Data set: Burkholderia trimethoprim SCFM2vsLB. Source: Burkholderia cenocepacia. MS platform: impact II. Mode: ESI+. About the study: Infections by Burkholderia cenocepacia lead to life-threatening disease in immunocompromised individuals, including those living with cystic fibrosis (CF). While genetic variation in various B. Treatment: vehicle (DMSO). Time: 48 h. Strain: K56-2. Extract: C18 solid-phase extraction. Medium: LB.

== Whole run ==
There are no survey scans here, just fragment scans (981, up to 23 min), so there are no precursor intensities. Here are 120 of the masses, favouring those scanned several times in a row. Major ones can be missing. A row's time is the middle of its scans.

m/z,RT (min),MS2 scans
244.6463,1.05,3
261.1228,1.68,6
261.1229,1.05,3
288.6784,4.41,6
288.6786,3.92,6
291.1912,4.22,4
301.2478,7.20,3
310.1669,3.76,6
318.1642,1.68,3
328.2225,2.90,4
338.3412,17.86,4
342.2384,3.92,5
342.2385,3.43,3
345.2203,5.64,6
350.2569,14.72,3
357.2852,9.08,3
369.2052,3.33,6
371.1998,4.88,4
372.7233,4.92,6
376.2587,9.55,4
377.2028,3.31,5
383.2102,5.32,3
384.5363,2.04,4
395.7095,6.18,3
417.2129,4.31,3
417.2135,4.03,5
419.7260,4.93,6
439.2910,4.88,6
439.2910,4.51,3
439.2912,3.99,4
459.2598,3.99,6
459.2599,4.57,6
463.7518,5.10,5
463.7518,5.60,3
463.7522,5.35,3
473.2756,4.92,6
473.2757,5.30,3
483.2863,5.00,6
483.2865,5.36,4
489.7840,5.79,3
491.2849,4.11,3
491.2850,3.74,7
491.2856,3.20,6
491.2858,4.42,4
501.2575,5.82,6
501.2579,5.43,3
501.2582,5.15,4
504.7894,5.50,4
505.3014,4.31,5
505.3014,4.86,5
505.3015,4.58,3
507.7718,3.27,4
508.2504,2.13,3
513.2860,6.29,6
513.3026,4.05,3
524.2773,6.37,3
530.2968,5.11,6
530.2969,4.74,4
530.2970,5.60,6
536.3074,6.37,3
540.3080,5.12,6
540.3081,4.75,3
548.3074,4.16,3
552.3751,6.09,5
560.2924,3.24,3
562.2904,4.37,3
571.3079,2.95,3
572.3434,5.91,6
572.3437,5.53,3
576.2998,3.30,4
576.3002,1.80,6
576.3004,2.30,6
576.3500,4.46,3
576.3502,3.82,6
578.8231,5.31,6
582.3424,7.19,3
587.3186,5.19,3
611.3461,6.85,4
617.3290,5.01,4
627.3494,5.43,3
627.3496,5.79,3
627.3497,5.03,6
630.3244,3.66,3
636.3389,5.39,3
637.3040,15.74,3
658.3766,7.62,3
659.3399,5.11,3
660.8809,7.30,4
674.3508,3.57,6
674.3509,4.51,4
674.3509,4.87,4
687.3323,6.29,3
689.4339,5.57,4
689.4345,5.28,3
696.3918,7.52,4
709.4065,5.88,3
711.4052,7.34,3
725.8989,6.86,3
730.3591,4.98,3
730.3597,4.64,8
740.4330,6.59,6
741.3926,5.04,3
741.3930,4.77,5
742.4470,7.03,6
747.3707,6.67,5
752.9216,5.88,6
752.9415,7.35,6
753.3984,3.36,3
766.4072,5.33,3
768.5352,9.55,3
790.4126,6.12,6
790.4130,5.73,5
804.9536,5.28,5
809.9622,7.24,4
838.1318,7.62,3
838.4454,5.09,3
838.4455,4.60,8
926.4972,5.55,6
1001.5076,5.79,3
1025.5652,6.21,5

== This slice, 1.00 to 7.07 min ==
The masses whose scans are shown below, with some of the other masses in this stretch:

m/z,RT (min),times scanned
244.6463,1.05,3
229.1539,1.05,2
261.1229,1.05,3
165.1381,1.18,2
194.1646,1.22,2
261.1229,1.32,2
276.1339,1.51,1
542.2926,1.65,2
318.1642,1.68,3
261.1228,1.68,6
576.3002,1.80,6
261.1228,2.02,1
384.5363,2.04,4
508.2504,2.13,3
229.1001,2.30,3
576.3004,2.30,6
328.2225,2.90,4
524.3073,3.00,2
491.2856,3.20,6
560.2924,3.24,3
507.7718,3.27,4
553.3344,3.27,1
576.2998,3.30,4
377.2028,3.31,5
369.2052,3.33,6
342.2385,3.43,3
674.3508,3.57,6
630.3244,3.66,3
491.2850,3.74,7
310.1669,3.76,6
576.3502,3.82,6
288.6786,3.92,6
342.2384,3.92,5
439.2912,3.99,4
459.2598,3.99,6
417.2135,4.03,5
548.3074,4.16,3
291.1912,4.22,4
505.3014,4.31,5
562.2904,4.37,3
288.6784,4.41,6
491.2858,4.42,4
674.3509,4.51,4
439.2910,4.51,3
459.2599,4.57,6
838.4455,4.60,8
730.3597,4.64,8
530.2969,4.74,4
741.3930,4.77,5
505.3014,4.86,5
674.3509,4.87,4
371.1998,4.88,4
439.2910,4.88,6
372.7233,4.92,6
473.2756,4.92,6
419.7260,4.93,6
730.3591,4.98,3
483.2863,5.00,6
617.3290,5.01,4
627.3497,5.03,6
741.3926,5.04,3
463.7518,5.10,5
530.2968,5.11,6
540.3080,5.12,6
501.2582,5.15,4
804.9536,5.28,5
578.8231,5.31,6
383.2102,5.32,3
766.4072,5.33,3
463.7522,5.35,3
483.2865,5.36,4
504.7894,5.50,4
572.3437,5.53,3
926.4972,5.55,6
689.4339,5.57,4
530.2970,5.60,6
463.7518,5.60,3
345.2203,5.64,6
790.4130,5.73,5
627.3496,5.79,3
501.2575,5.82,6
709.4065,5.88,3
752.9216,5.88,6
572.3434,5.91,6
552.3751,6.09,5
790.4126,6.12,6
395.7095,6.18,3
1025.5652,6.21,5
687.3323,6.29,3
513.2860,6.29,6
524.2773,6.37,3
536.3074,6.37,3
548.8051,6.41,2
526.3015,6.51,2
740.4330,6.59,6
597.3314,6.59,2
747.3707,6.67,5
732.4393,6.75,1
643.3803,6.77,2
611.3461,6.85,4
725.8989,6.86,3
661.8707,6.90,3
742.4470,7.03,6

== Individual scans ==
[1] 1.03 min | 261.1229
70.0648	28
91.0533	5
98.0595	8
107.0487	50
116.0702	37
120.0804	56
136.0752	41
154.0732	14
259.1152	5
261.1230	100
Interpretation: [M+H]+ of C14H16N2O3: cyclo(tyrosyl-prolyl), O=C1NC(Cc2ccc(O)cc2)C(=O)N2CCCC12, or an isomer much like it. (p = 0.96). Class: Carboxylic acids and derivatives.
Annotated peaks: 70.0648 C4H8N+; 91.0533 C7H7+; 98.0595 C5H8NO+; 107.0487 C7H7O+; 116.0702 C5H10NO2+; 120.0804 C8H10N+; 136.0752 C8H10NO+; 261.1230 C14H17N2O3+ precursor

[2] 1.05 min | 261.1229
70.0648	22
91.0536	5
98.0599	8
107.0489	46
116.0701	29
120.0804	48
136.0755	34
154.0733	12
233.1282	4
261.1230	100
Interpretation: [M+H]+ of C14H16N2O3: cyclo(tyrosyl-prolyl), O=C1NC(Cc2ccc(O)cc2)C(=O)N2CCCC12, or an isomer much like it. (p = 0.97). Class: Carboxylic acids and derivatives.
Annotated peaks: 70.0648 C4H8N+; 91.0536 C7H7+; 98.0599 C5H8NO+; 107.0489 C7H7O+; 116.0701 C5H10NO2+; 120.0804 C8H10N+; 136.0755 C8H10NO+; 233.1282 C13H17N2O2+ (loss of CO); 261.1230 C14H17N2O3+ precursor

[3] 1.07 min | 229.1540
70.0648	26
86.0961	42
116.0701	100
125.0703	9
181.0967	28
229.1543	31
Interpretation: Ion C11H21N2O3+, likely [M+H]+ of C11H20N2O3; structure open. (p = 0.90). Class: Carboxylic acids and derivatives.
Annotated peaks: 70.0648 C4H8N+; 86.0961 C5H12N+; 116.0701 C5H10NO2+; 125.0703 C6H9N2O+; 181.0967 C9H13N2O2+; 229.1543 C11H21N2O3+ precursor
Ranked candidates for C11H20N2O3 [M+H]+: H-Ile-Pro-OH, CCC(C)C(N)C(=O)N1CCCC1C(=O)O, p=28%; Leucylproline, CC(C)CC(N)C(=O)N1CCCC1C(=O)O, p=11%; none of these, p=61%

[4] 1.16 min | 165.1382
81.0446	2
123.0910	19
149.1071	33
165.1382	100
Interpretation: Ion C10H17N2+, likely [M+H]+ of C10H16N2; structure open. (p = 0.91).
Annotated peaks: 81.0446 C4H5N2+ (loss of C6H12); 123.0910 C7H11N2+ (loss of C3H6); 149.1071 C9H13N2+ (loss of CH4); 165.1382 C10H17N2+ precursor
Ranked candidates for C10H16N2 [M+H]+: CC(C)c1cnc2n1CCCC2, p=7%; 3-propan-2-yl-4,5,6,7-tetrahydro-1H-indazole, CC(C)c1n[nH]c2c1CCCC2, p=5%; 2,5-Diisopropyl-pyrazine, CC(C)c1cnc(C(C)C)cn1, p=3%; none of these, p=85%

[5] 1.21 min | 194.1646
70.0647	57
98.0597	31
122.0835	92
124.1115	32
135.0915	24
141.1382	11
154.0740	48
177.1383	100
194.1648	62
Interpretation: Ion C11H20N3+, likely [M+H]+ of C11H19N3; structure open. (p = 0.93).
Annotated peaks: 70.0647 C4H8N+; 124.1115 C8H14N+ (loss of C3H6N2); 135.0915 C8H11N2+ (loss of C3H9N); 141.1382 C8H17N2+ (loss of C3H3N); 177.1383 C11H17N2+ (loss of NH3); 194.1648 C11H20N3+ precursor

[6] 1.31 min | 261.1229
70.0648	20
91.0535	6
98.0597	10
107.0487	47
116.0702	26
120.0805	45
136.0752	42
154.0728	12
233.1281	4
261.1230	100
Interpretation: Formula C14H16N2O3, ion [M+H]+. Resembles cyclo(tyrosyl-prolyl) (O=C1C(Cc2ccc(O)cc2)N=C(O)C2CCCN12) but not peak for peak; possibly an isomer.
Annotated peaks: 70.0648 C4H8N+; 98.0597 C5H8NO+; 107.0487 C7H7O+; 136.0752 C8H10NO+; 233.1281 C13H17N2O2+ (loss of CO); 261.1230 C14H17N2O3+ precursor

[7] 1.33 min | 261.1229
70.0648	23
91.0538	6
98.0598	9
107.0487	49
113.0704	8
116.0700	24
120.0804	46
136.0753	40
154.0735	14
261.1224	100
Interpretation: Tentative: cyclo(tyrosyl-prolyl) (C14H16N2O3, [M+H]+), O=C1C(Cc2ccc(O)cc2)N=C(O)C2CCCN12, or a close isomer.
Annotated peaks: 70.0648 C4H8N+; 98.0598 C5H8NO+; 107.0487 C7H7O+; 113.0704 C5H9N2O+; 136.0753 C8H10NO+; 261.1224 C14H17N2O3+ precursor

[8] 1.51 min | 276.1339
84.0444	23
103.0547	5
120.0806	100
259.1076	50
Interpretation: Composition C14H18N3O3+; not identified further. (p = 0.97). Class: Carboxylic acids and derivatives. A better scan would help confirm this.
Annotated peaks: 84.0444 C4H6NO+; 103.0547 C8H7+; 120.0806 C8H10N+; 259.1076 C14H15N2O3+ (loss of NH3)

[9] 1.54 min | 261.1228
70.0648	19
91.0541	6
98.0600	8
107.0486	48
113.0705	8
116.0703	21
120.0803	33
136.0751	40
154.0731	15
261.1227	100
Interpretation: C14H16N2O3, [M+H]+: cyclo(tyrosyl-prolyl) or an isomer (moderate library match). O=C1C(Cc2ccc(O)cc2)N=C(O)C2CCCN12.
Annotated peaks: 70.0648 C4H8N+; 98.0600 C5H8NO+; 107.0486 C7H7O+; 113.0705 C5H9N2O+; 136.0751 C8H10NO+; 261.1227 C14H17N2O3+ precursor

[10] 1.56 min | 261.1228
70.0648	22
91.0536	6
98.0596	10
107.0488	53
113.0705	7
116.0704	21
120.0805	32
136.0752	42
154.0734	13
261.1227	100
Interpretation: Tentative: cyclo(tyrosyl-prolyl) (C14H16N2O3, [M+H]+), O=C1C(Cc2ccc(O)cc2)N=C(O)C2CCCN12, or a close isomer.
Annotated peaks: 70.0648 C4H8N+; 98.0596 C5H8NO+; 107.0488 C7H7O+; 113.0705 C5H9N2O+; 136.0752 C8H10NO+; 261.1227 C14H17N2O3+ precursor

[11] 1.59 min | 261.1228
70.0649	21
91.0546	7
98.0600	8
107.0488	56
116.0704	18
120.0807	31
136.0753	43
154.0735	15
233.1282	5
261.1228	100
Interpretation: Level 3: C14H16N2O3 | [M+H]+ | cyclo(tyrosyl-prolyl) or isomer | O=C1C(Cc2ccc(O)cc2)N=C(O)C2CCCN12.
Annotated peaks: 70.0649 C4H8N+; 98.0600 C5H8NO+; 107.0488 C7H7O+; 136.0753 C8H10NO+; 233.1282 C13H17N2O2+ (loss of CO); 261.1228 C14H17N2O3+ precursor

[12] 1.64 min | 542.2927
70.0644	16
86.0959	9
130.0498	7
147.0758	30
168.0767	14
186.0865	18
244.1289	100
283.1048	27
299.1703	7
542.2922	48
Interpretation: Ion C23H40N7O8+, likely [M+H]+ of C23H39N7O8; structure open. (p = 0.97). Class: Polypeptides.
Annotated peaks: 70.0644 C4H8N+; 86.0959 C5H12N+; 130.0498 C5H8NO3+; 147.0758 C5H11N2O3+; 168.0767 C7H10N3O2+; 186.0865 C7H12N3O3+; 542.2922 C23H40N7O8+ precursor
Ranked candidates for C23H39N7O8 [M+H]+: CC(C)CC(NC(=O)CNC(=O)C(N)CCC(N)=O)C(=O)N1CCCC1C(=O)NC(CCC(N)=O)C(=O)O (in silico), p=10%; CCC(C)C(NC(=O)CNC(=O)C(N)CCC(N)=O)C(=O)N1CCCC1C(=O)NC(CCC(N)=O)C(=O)O (in silico), p=3%; none of these, p=87%

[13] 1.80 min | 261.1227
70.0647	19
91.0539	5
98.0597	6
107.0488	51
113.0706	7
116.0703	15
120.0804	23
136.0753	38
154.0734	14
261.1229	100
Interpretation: [M+H]+ of C14H16N2O3. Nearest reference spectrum cyclo(tyrosyl-prolyl), O=C1C(Cc2ccc(O)cc2)N=C(O)C2CCCN12; the fit is partial, so an isomer is as likely.
Annotated peaks: 70.0647 C4H8N+; 98.0597 C5H8NO+; 107.0488 C7H7O+; 113.0706 C5H9N2O+; 136.0753 C8H10NO+; 261.1229 C14H17N2O3+ precursor

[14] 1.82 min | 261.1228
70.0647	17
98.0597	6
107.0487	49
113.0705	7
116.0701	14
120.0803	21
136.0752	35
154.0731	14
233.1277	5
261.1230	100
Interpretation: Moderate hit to cyclo(tyrosyl-prolyl), C12CCCN1C(=O)C(Cc1ccc(O)cc1)N=C2O; C14H16N2O3 as [M+H]+. The formula is firmer than the structure.
Annotated peaks: 70.0647 C4H8N+; 98.0597 C5H8NO+; 107.0487 C7H7O+; 113.0705 C5H9N2O+; 136.0752 C8H10NO+; 233.1277 C13H17N2O2+ (loss of CO); 261.1230 C14H17N2O3+ precursor

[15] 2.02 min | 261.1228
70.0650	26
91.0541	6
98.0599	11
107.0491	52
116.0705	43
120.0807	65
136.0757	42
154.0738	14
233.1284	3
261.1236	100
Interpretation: [M+H]+ of C14H16N2O3: cyclo(tyrosyl-prolyl), O=C1NC(Cc2ccc(O)cc2)C(=O)N2CCCC12, or an isomer much like it. (p = 0.96).
Annotated peaks: 70.0650 C4H8N+; 91.0541 C7H7+; 98.0599 C5H8NO+; 107.0491 C7H7O+; 116.0705 C5H10NO2+; 120.0807 C8H10N+; 136.0757 C8H10NO+; 233.1284 C13H17N2O2+ (loss of CO); 261.1236 C14H17N2O3+ precursor

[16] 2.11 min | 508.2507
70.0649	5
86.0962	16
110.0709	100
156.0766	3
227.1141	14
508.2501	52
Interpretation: Composition C22H34N7O7+; not identified further. (p = 0.96).
Annotated peaks: 70.0649 C4H8N+; 86.0962 C5H12N+; 110.0709 C5H8N3+; 508.2501 C22H34N7O7+ precursor

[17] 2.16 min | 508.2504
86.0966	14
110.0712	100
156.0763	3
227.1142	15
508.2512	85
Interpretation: Composition C22H34N7O7+; not identified further. (p = 0.96).
Annotated peaks: 86.0966 C5H12N+; 110.0712 C5H8N3+; 508.2512 C22H34N7O7+ precursor

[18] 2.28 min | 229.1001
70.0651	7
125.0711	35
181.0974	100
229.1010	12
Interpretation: Ion C10H17N2O2S+, likely [M+H]+ of C10H16N2O2S; structure open. (p = 0.98).
Annotated peaks: 70.0651 C4H8N+; 125.0711 C6H9N2O+; 181.0974 C9H13N2O2+ (loss of CH4S); 229.1010 C10H17N2O2S+ precursor
Ranked candidates for C10H16N2O2S [M+H]+: cyclo(methionylpropyl), CSCCC1NC(=O)C2CCCN2C1=O, p=36%; none of these, p=64%

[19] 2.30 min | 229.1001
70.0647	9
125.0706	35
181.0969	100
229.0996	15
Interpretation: Ion C10H17N2O2S+, likely [M+H]+ of C10H16N2O2S; structure open. (p = 0.98).
Annotated peaks: 70.0647 C4H8N+; 125.0706 C6H9N2O+; 181.0969 C9H13N2O2+ (loss of CH4S); 229.0996 C10H17N2O2S+ precursor
Ranked candidates for C10H16N2O2S [M+H]+: cyclo(methionylpropyl), CSCCC1NC(=O)C2CCCN2C1=O, p=36%; none of these, p=64%

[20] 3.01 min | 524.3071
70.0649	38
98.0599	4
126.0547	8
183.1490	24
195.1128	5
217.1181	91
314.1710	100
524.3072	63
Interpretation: Ion C25H42N5O7+, likely [M+H]+ of C25H41N5O7; structure open. (p = 0.97).
Annotated peaks: 70.0649 C4H8N+; 98.0599 C5H8NO+; 126.0547 C6H8NO2+; 183.1490 C10H19N2O+; 195.1128 C10H15N2O2+; 217.1181 C9H17N2O4+; 314.1710 C14H24N3O5+; 524.3072 C25H42N5O7+ precursor
Ranked candidates for C25H41N5O7 [M+H]+: CCC(C)C(NC(=O)C1CCCN1)C(=O)N1CCCC1C(=O)N1CCCC1C(=O)NC(C(=O)O)C(C)O (in silico), p=16%; CC(C)CC(NC(=O)C1CCCN1)C(=O)N1CCCC1C(=O)N1CCCC1C(=O)NC(C(=O)O)C(C)O (in silico), p=8%; none of these, p=76%

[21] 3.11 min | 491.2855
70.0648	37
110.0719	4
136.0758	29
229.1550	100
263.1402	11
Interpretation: Composition C25H39N4O6+; not identified further. (p = 0.99).
Annotated peaks: 70.0648 C4H8N+; 110.0719 C5H8N3+; 136.0758 C8H10NO+; 229.1550 C11H21N2O3+

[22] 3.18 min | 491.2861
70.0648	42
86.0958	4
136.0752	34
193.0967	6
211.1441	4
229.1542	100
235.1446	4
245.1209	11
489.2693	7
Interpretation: Ion C25H39N4O6+, likely [M+H]+ of C25H38N4O6; structure open. (p = 0.97).
Annotated peaks: 70.0648 C4H8N+; 86.0958 C5H12N+; 136.0752 C8H10NO+; 193.0967 C10H13N2O2+; 229.1542 C11H21N2O3+
Ranked candidates for C25H38N4O6 [M+H]+: tyrosyl-l-valyl-l-prolyl-l-leucine, CC(C)CC(NC(=O)C1CCCN1C(=O)C(NC(=O)C(N)Cc1ccc(O)cc1)C(C)C)C(=O)O, p=45%; CCC(C)C(NC(=O)C1CCCN1C(=O)C(NC(=O)C(N)Cc1ccc(O)cc1)C(C)C)C(=O)O (in silico), p=4%; none of these, p=51%

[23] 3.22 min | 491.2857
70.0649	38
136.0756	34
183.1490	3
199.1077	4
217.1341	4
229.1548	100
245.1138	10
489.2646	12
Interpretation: Ion C25H39N4O6+, likely [M+H]+ of C25H38N4O6; structure open. (p = 0.97).
Annotated peaks: 70.0649 C4H8N+; 136.0756 C8H10NO+; 199.1077 C9H15N2O3+; 229.1548 C11H21N2O3+; 245.1138 C10H17N2O5+
Ranked candidates for C25H38N4O6 [M+H]+: tyrosyl-l-valyl-l-prolyl-l-leucine, CC(C)CC(NC(=O)C1CCCN1C(=O)C(NC(=O)C(N)Cc1ccc(O)cc1)C(C)C)C(=O)O, p=45%; CCC(C)C(NC(=O)C1CCCN1C(=O)C(NC(=O)C(N)Cc1ccc(O)cc1)C(C)C)C(=O)O (in silico), p=4%; none of these, p=51%

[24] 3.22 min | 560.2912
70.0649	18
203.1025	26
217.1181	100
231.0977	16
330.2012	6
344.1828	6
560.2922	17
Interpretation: Ion C24H42N5O10+, likely [M+H]+ of C24H41N5O10; structure open. (p = 0.97). Class: Polypeptides.
Annotated peaks: 70.0649 C4H8N+; 203.1025 C8H15N2O4+; 217.1181 C9H17N2O4+; 231.0977 C9H15N2O5+; 344.1828 C15H26N3O6+; 560.2922 C24H42N5O10+ precursor
Ranked candidates for C24H41N5O10 [M+H]+: CCC(C)C(NC(=O)C(CCC(=O)O)NC(=O)C(N)C(C)O)C(=O)N1CCCC1C(=O)NC(C(=O)O)C(C)O (in silico), p=12%; CC(C)CC(NC(=O)C(CCC(=O)O)NC(=O)C(N)C(C)O)C(=O)N1CCCC1C(=O)NC(C(=O)O)C(C)O (in silico), p=7%; none of these, p=81%

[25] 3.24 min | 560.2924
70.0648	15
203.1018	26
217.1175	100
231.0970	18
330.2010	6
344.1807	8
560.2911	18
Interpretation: Ion C24H42N5O10+, likely [M+H]+ of C24H41N5O10; structure open. (p = 0.97). Class: Polypeptides.
Annotated peaks: 70.0648 C4H8N+; 203.1018 C8H15N2O4+; 217.1175 C9H17N2O4+; 231.0970 C9H15N2O5+; 560.2911 C24H42N5O10+ precursor
Ranked candidates for C24H41N5O10 [M+H]+: CCC(C)C(NC(=O)C(CCC(=O)O)NC(=O)C(N)C(C)O)C(=O)N1CCCC1C(=O)NC(C(=O)O)C(C)O (in silico), p=12%; CC(C)CC(NC(=O)C(CCC(=O)O)NC(=O)C(N)C(C)O)C(=O)N1CCCC1C(=O)NC(C(=O)O)C(C)O (in silico), p=7%; none of these, p=81%

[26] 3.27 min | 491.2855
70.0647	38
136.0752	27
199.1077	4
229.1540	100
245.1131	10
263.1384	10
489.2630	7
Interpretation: Ion C25H39N4O6+, likely [M+H]+ of C25H38N4O6; structure open. (p = 0.99).
Annotated peaks: 70.0647 C4H8N+; 136.0752 C8H10NO+; 199.1077 C9H15N2O3+; 229.1540 C11H21N2O3+; 245.1131 C10H17N2O5+; 263.1384 C14H19N2O3+
Ranked candidates for C25H38N4O6 [M+H]+: tyrosyl-l-valyl-l-prolyl-l-leucine, CC(C)CC(NC(=O)C1CCCN1C(=O)C(NC(=O)C(N)Cc1ccc(O)cc1)C(C)C)C(=O)O, p=45%; CCC(C)C(NC(=O)C1CCCN1C(=O)C(NC(=O)C(N)Cc1ccc(O)cc1)C(C)C)C(=O)O (in silico), p=4%; none of these, p=51%

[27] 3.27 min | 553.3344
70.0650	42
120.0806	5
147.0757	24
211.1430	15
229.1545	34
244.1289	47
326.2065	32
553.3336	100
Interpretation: Ion C26H45N6O7+, likely [M+H]+ of C26H44N6O7; structure open. (p = 0.95).
Annotated peaks: 70.0650 C4H8N+; 120.0806 C8H10N+; 147.0757 C5H11N2O3+; 211.1430 C11H19N2O2+; 229.1545 C11H21N2O3+; 244.1289 C10H18N3O4+; 553.3336 C26H45N6O7+ precursor

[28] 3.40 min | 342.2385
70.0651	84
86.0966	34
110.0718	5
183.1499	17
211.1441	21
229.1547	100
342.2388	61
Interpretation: Neutral formula C17H31N3O4 ([M+H]+); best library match diprotin A, SMILES CC(CC)C(NC(=O)C1CCCN1C(=O)C(N)C(C)CC)C(=O)O. Regioisomers cannot be ruled out by MS2.
Annotated peaks: 70.0651 C4H8N+; 86.0966 C5H12N+; 183.1499 C10H19N2O+; 211.1441 C11H19N2O2+; 229.1547 C11H21N2O3+; 342.2388 C17H32N3O4+ precursor

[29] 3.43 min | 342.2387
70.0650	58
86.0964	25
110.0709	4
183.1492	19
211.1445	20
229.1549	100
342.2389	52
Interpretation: diprotin A, C17H31N3O4, [M+H]+, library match (level 2). SMILES CCC(C)C(N)C(=O)N1CCCC1C(=O)NC(C(=O)O)C(C)CC Isomers are not excluded.
Annotated peaks: 70.0650 C4H8N+; 86.0964 C5H12N+; 183.1492 C10H19N2O+; 211.1445 C11H19N2O2+; 229.1549 C11H21N2O3+; 342.2389 C17H32N3O4+ precursor

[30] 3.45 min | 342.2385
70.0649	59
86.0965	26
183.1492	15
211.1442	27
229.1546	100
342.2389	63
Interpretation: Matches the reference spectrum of diprotin A. Formula C17H31N3O4, ion [M+H]+, structure CCC(C)C(N)C(=O)N1CCCC1C(=O)NC(C(=O)O)C(C)CC. No standard was run, so an isomer is possible.
Annotated peaks: 70.0649 C4H8N+; 86.0965 C5H12N+; 183.1492 C10H19N2O+; 211.1442 C11H19N2O2+; 229.1546 C11H21N2O3+; 342.2389 C17H32N3O4+ precursor

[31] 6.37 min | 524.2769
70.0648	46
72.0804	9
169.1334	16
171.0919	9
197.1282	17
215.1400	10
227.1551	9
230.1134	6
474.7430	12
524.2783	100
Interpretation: Fragments with one fitting formula: 72.0804 C4H10N+, 70.0648 C4H8N+. No formula scored well. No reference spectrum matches.

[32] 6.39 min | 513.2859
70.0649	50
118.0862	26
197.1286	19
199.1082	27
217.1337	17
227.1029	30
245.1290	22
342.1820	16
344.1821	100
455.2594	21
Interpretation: Ion formula probably C26H37N6O5+. The call may need more than this one scan. (p = 0.63).
Annotated peaks: 70.0649 C4H8N+; 118.0862 C5H12NO2+; 197.1286 C10H17N2O2+; 199.1082 C9H15N2O3+; 217.1337 C13H17N2O+; 245.1290 C14H17N2O2+; 344.1821 C20H26NO4+
Ranked candidates for C26H36N6O5 [M+H]+: Angiotensin I/II (5-8), CCC(C)C(N)C(=O)NC(Cc1cnc[nH]1)C(=O)N1CCCC1C(=O)NC(Cc1ccccc1)C(=O)O, p=29%; CC(C)CC(N)C(=O)NC(Cc1cnc[nH]1)C(=O)N1CCCC1C(=O)NC(Cc1ccccc1)C(=O)O (in silico), p=3%; none of these, p=68%

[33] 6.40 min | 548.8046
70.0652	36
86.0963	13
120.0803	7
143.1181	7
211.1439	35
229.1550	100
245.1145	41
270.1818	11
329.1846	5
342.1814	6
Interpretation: Fragments with one fitting formula: 86.0963 C5H12N+, 70.0652 C4H8N+. No formula scored well. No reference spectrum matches.

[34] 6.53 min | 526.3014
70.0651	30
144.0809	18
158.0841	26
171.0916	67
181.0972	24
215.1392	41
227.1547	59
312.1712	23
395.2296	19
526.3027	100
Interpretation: Ion formula probably C28H40N5O5+. (p = 0.66).
Annotated peaks: 70.0651 C4H8N+; 144.0809 C10H10N+; 171.0916 C11H11N2+; 181.0972 C9H13N2O2+; 215.1392 C10H19N2O3+; 227.1547 C15H19N2+; 312.1712 C18H22N3O2+; 526.3027 C28H40N5O5+ precursor
Ranked candidates for C28H39N5O5 [M+H]+: CC(C)CC1NC(C(=O)NCC(=O)N2CCCC2C(=O)NC(C(=O)O)C(C)C)Cc2c[nH]c3cccc1c23 (in silico), p=11%; none of these, p=89%

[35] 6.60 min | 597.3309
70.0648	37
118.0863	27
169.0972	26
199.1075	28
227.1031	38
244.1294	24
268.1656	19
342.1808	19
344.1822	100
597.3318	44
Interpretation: Fragments with one fitting formula: 118.0863 C5H12NO2+, 70.0648 C4H8N+. No formula scored well. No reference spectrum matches.

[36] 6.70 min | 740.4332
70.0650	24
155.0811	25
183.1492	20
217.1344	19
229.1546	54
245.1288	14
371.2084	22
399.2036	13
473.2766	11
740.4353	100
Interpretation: Ion formula probably C38H58N7O8+. (p = 0.74).
Annotated peaks: 70.0650 C4H8N+; 155.0811 C7H11N2O2+; 183.1492 C10H19N2O+; 217.1344 C13H17N2O+; 229.1546 C11H21N2O3+; 245.1288 C14H17N2O2+; 740.4353 C38H58N7O8+ precursor

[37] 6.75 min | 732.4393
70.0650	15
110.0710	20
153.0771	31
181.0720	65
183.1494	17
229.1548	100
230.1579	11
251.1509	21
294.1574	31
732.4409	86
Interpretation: Ion formula probably C35H58N9O8+. (p = 0.65).
Annotated peaks: 70.0650 C4H8N+; 110.0710 C5H8N3+; 183.1494 C10H19N2O+; 229.1548 C11H21N2O3+; 732.4409 C35H58N9O8+ precursor

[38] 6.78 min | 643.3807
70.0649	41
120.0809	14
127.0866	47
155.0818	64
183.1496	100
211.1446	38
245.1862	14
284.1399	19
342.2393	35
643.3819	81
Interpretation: Ion C33H51N6O7+, likely [M+H]+ of C33H50N6O7; structure open. (p = 0.98).
Annotated peaks: 70.0649 C4H8N+; 120.0809 C8H10N+; 127.0866 C6H11N2O+; 155.0818 C7H11N2O2+; 183.1496 C10H19N2O+; 211.1446 C11H19N2O2+; 245.1862 C12H25N2O3+; 643.3819 C33H51N6O7+ precursor
Ranked candidates for C33H50N6O7 [M+H]+: CCC(C)C(NC(=O)C(NC(=O)C1CCCN1C(=O)C(Cc1ccccc1)NC(=O)C1CCCN1C(=O)CN)C(C)CC)C(=O)O, p=20%; CCC(C)C(NC(=O)C1CCCN1C(=O)C(Cc1ccccc1)NC(=O)C1CCCN1C(=O)CN)C(=O)NC(CC(C)C)C(=O)O, p=8%; none of these, p=72%

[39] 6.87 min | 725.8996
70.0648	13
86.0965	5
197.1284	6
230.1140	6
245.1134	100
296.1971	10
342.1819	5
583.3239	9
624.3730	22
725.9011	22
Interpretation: Fragments with one fitting formula: 86.0965 C5H12N+, 70.0648 C4H8N+. No formula scored well. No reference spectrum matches.

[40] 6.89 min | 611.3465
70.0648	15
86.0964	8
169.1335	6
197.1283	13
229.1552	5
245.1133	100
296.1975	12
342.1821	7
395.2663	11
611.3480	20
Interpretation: Fragments with one fitting formula: 86.0964 C5H12N+, 70.0648 C4H8N+. No formula scored well. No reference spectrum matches.

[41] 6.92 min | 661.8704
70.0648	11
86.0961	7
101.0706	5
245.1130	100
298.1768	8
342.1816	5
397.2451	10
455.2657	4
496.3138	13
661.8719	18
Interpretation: Fragments with one fitting formula: 86.0961 C5H12N+, 70.0648 C4H8N+. No formula scored well. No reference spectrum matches.

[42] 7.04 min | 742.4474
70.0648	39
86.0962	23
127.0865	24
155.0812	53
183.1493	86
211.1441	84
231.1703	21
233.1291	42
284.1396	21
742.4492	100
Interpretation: Ion C38H60N7O8+, likely [M+H]+ of C38H59N7O8; structure open. (p = 0.79).
Annotated peaks: 70.0648 C4H8N+; 86.0962 C5H12N+; 127.0865 C6H11N2O+; 155.0812 C7H11N2O2+; 183.1493 C10H19N2O+; 211.1441 C11H19N2O2+; 231.1703 C11H23N2O3+; 233.1291 C13H17N2O2+; 284.1396 C16H18N3O2+; 742.4492 C38H60N7O8+ precursor
Ranked candidates for C38H59N7O8 [M+H]+: CCC(C)C(NC(=O)C(NC(=O)C1CCCN1C(=O)C(Cc1ccccc1)NC(=O)C1CCCN1C(=O)CN)C(C)CC)C(=O)NC(C(=O)O)C(C)C, p=27%; CCC(C)C(NC(=O)C1CCCN1C(=O)C(Cc1ccccc1)NC(=O)C1CCCN1C(=O)CN)C(=O)NC(CC(C)C)C(=O)NC(C(=O)O)C(C)C, p=10%; none of these, p=63%

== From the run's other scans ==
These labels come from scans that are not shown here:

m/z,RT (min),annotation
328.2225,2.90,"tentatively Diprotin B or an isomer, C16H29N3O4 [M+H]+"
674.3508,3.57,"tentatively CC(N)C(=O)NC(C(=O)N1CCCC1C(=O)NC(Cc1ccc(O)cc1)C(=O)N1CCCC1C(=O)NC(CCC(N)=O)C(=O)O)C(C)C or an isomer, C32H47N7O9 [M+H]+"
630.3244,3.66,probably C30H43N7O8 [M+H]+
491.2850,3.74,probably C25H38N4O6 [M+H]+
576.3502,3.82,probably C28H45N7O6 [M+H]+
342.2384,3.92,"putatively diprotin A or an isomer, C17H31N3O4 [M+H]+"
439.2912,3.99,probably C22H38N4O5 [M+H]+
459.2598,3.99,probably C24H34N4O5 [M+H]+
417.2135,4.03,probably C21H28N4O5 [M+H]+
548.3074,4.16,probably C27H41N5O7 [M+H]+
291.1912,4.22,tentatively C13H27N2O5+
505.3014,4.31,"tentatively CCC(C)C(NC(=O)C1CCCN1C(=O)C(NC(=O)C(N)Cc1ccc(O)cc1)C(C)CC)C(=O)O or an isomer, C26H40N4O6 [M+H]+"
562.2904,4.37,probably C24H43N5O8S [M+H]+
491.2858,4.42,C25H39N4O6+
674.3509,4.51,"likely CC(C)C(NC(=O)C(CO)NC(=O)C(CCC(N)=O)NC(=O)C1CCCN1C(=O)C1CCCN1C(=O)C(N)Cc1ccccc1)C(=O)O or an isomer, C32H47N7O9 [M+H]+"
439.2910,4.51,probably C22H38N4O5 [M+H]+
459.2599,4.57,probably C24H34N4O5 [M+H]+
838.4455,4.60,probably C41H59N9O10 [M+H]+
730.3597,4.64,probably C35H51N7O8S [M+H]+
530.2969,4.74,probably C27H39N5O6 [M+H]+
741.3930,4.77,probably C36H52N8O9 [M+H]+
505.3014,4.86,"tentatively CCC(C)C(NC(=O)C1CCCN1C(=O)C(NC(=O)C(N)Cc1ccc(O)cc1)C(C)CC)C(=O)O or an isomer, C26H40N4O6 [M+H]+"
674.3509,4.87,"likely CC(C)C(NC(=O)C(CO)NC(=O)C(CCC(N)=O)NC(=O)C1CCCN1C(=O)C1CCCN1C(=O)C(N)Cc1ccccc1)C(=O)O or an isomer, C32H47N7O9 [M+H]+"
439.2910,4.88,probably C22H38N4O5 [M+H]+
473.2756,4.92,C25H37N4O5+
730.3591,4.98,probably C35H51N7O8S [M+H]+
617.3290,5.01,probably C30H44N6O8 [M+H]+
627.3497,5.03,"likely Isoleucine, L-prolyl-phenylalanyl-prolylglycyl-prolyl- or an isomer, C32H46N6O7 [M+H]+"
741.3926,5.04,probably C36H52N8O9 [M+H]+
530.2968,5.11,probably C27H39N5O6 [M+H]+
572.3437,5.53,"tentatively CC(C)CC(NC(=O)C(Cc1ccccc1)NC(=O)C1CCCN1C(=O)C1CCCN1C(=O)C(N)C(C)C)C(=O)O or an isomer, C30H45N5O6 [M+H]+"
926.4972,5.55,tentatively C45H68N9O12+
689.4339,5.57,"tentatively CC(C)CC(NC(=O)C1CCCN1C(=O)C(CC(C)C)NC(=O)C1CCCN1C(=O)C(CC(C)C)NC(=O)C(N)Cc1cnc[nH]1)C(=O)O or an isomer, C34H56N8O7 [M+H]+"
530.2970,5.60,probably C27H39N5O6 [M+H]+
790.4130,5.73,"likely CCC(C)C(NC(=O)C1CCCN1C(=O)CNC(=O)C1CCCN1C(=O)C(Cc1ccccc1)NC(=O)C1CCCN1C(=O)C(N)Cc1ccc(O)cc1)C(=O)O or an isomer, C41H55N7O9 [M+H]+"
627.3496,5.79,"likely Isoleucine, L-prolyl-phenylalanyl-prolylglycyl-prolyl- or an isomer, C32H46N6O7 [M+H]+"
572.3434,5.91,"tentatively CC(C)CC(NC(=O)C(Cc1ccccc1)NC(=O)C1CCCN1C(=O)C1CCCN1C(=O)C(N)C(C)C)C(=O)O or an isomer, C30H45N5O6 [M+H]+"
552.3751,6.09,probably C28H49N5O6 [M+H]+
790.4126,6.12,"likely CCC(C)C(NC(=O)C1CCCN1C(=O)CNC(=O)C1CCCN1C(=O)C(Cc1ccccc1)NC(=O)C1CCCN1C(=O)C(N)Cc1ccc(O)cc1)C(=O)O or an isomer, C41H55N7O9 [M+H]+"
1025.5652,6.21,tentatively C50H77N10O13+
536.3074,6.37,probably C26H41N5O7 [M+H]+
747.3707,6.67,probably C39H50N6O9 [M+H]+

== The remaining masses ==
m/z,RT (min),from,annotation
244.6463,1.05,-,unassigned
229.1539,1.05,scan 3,probably C11H20N2O3 [M+H]+
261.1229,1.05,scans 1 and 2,"cyclo(tyrosyl-prolyl) or an isomer, C14H16N2O3 [M+H]+"
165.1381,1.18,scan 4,probably C10H16N2 [M+H]+
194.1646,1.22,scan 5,probably C11H19N3 [M+H]+
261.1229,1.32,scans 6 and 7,"tentatively cyclo(tyrosyl-prolyl) or an isomer, C14H16N2O3 [M+H]+"
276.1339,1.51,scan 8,probably C14H18N3O3+
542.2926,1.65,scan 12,probably C23H39N7O8 [M+H]+
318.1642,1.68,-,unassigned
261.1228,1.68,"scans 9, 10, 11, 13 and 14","tentatively cyclo(tyrosyl-prolyl) or an isomer, C14H16N2O3 [M+H]+"
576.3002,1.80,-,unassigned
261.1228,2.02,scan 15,"cyclo(tyrosyl-prolyl) or an isomer, C14H16N2O3 [M+H]+"
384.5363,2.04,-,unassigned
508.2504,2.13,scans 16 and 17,C22H34N7O7+
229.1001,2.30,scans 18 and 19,probably C10H16N2O2S [M+H]+
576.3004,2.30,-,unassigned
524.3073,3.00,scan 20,probably C25H41N5O7 [M+H]+
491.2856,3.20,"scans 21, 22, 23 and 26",probably C25H38N4O6 [M+H]+
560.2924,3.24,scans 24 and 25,probably C24H41N5O10 [M+H]+
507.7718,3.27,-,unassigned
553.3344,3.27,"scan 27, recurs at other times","probably C26H44N6O7 [M+H]+ (perhaps background, or a peak's tail)"
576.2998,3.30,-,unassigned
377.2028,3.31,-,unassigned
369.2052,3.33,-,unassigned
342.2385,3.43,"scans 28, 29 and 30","putatively diprotin A or an isomer, C17H31N3O4 [M+H]+"
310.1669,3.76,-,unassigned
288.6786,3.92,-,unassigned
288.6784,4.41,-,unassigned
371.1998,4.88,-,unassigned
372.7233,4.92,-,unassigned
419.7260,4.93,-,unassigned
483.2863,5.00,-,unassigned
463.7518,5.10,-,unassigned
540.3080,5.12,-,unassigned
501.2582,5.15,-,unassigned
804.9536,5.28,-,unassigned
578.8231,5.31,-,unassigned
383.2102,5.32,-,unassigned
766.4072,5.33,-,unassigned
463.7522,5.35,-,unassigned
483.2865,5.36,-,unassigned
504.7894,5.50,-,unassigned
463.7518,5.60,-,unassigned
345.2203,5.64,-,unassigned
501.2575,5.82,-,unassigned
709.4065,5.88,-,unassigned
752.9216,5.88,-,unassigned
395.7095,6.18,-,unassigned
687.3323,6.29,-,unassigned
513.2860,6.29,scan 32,tentatively C26H37N6O5+
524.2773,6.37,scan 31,unassigned
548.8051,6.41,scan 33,unassigned
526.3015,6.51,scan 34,tentatively C28H40N5O5+
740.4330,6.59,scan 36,tentatively C38H58N7O8+
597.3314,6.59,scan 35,unassigned
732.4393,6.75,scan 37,tentatively C35H58N9O8+
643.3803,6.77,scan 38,probably C33H50N6O7 [M+H]+
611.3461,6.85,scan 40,unassigned
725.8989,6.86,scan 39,unassigned
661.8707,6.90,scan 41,unassigned
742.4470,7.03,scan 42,probably C38H59N7O8 [M+H]+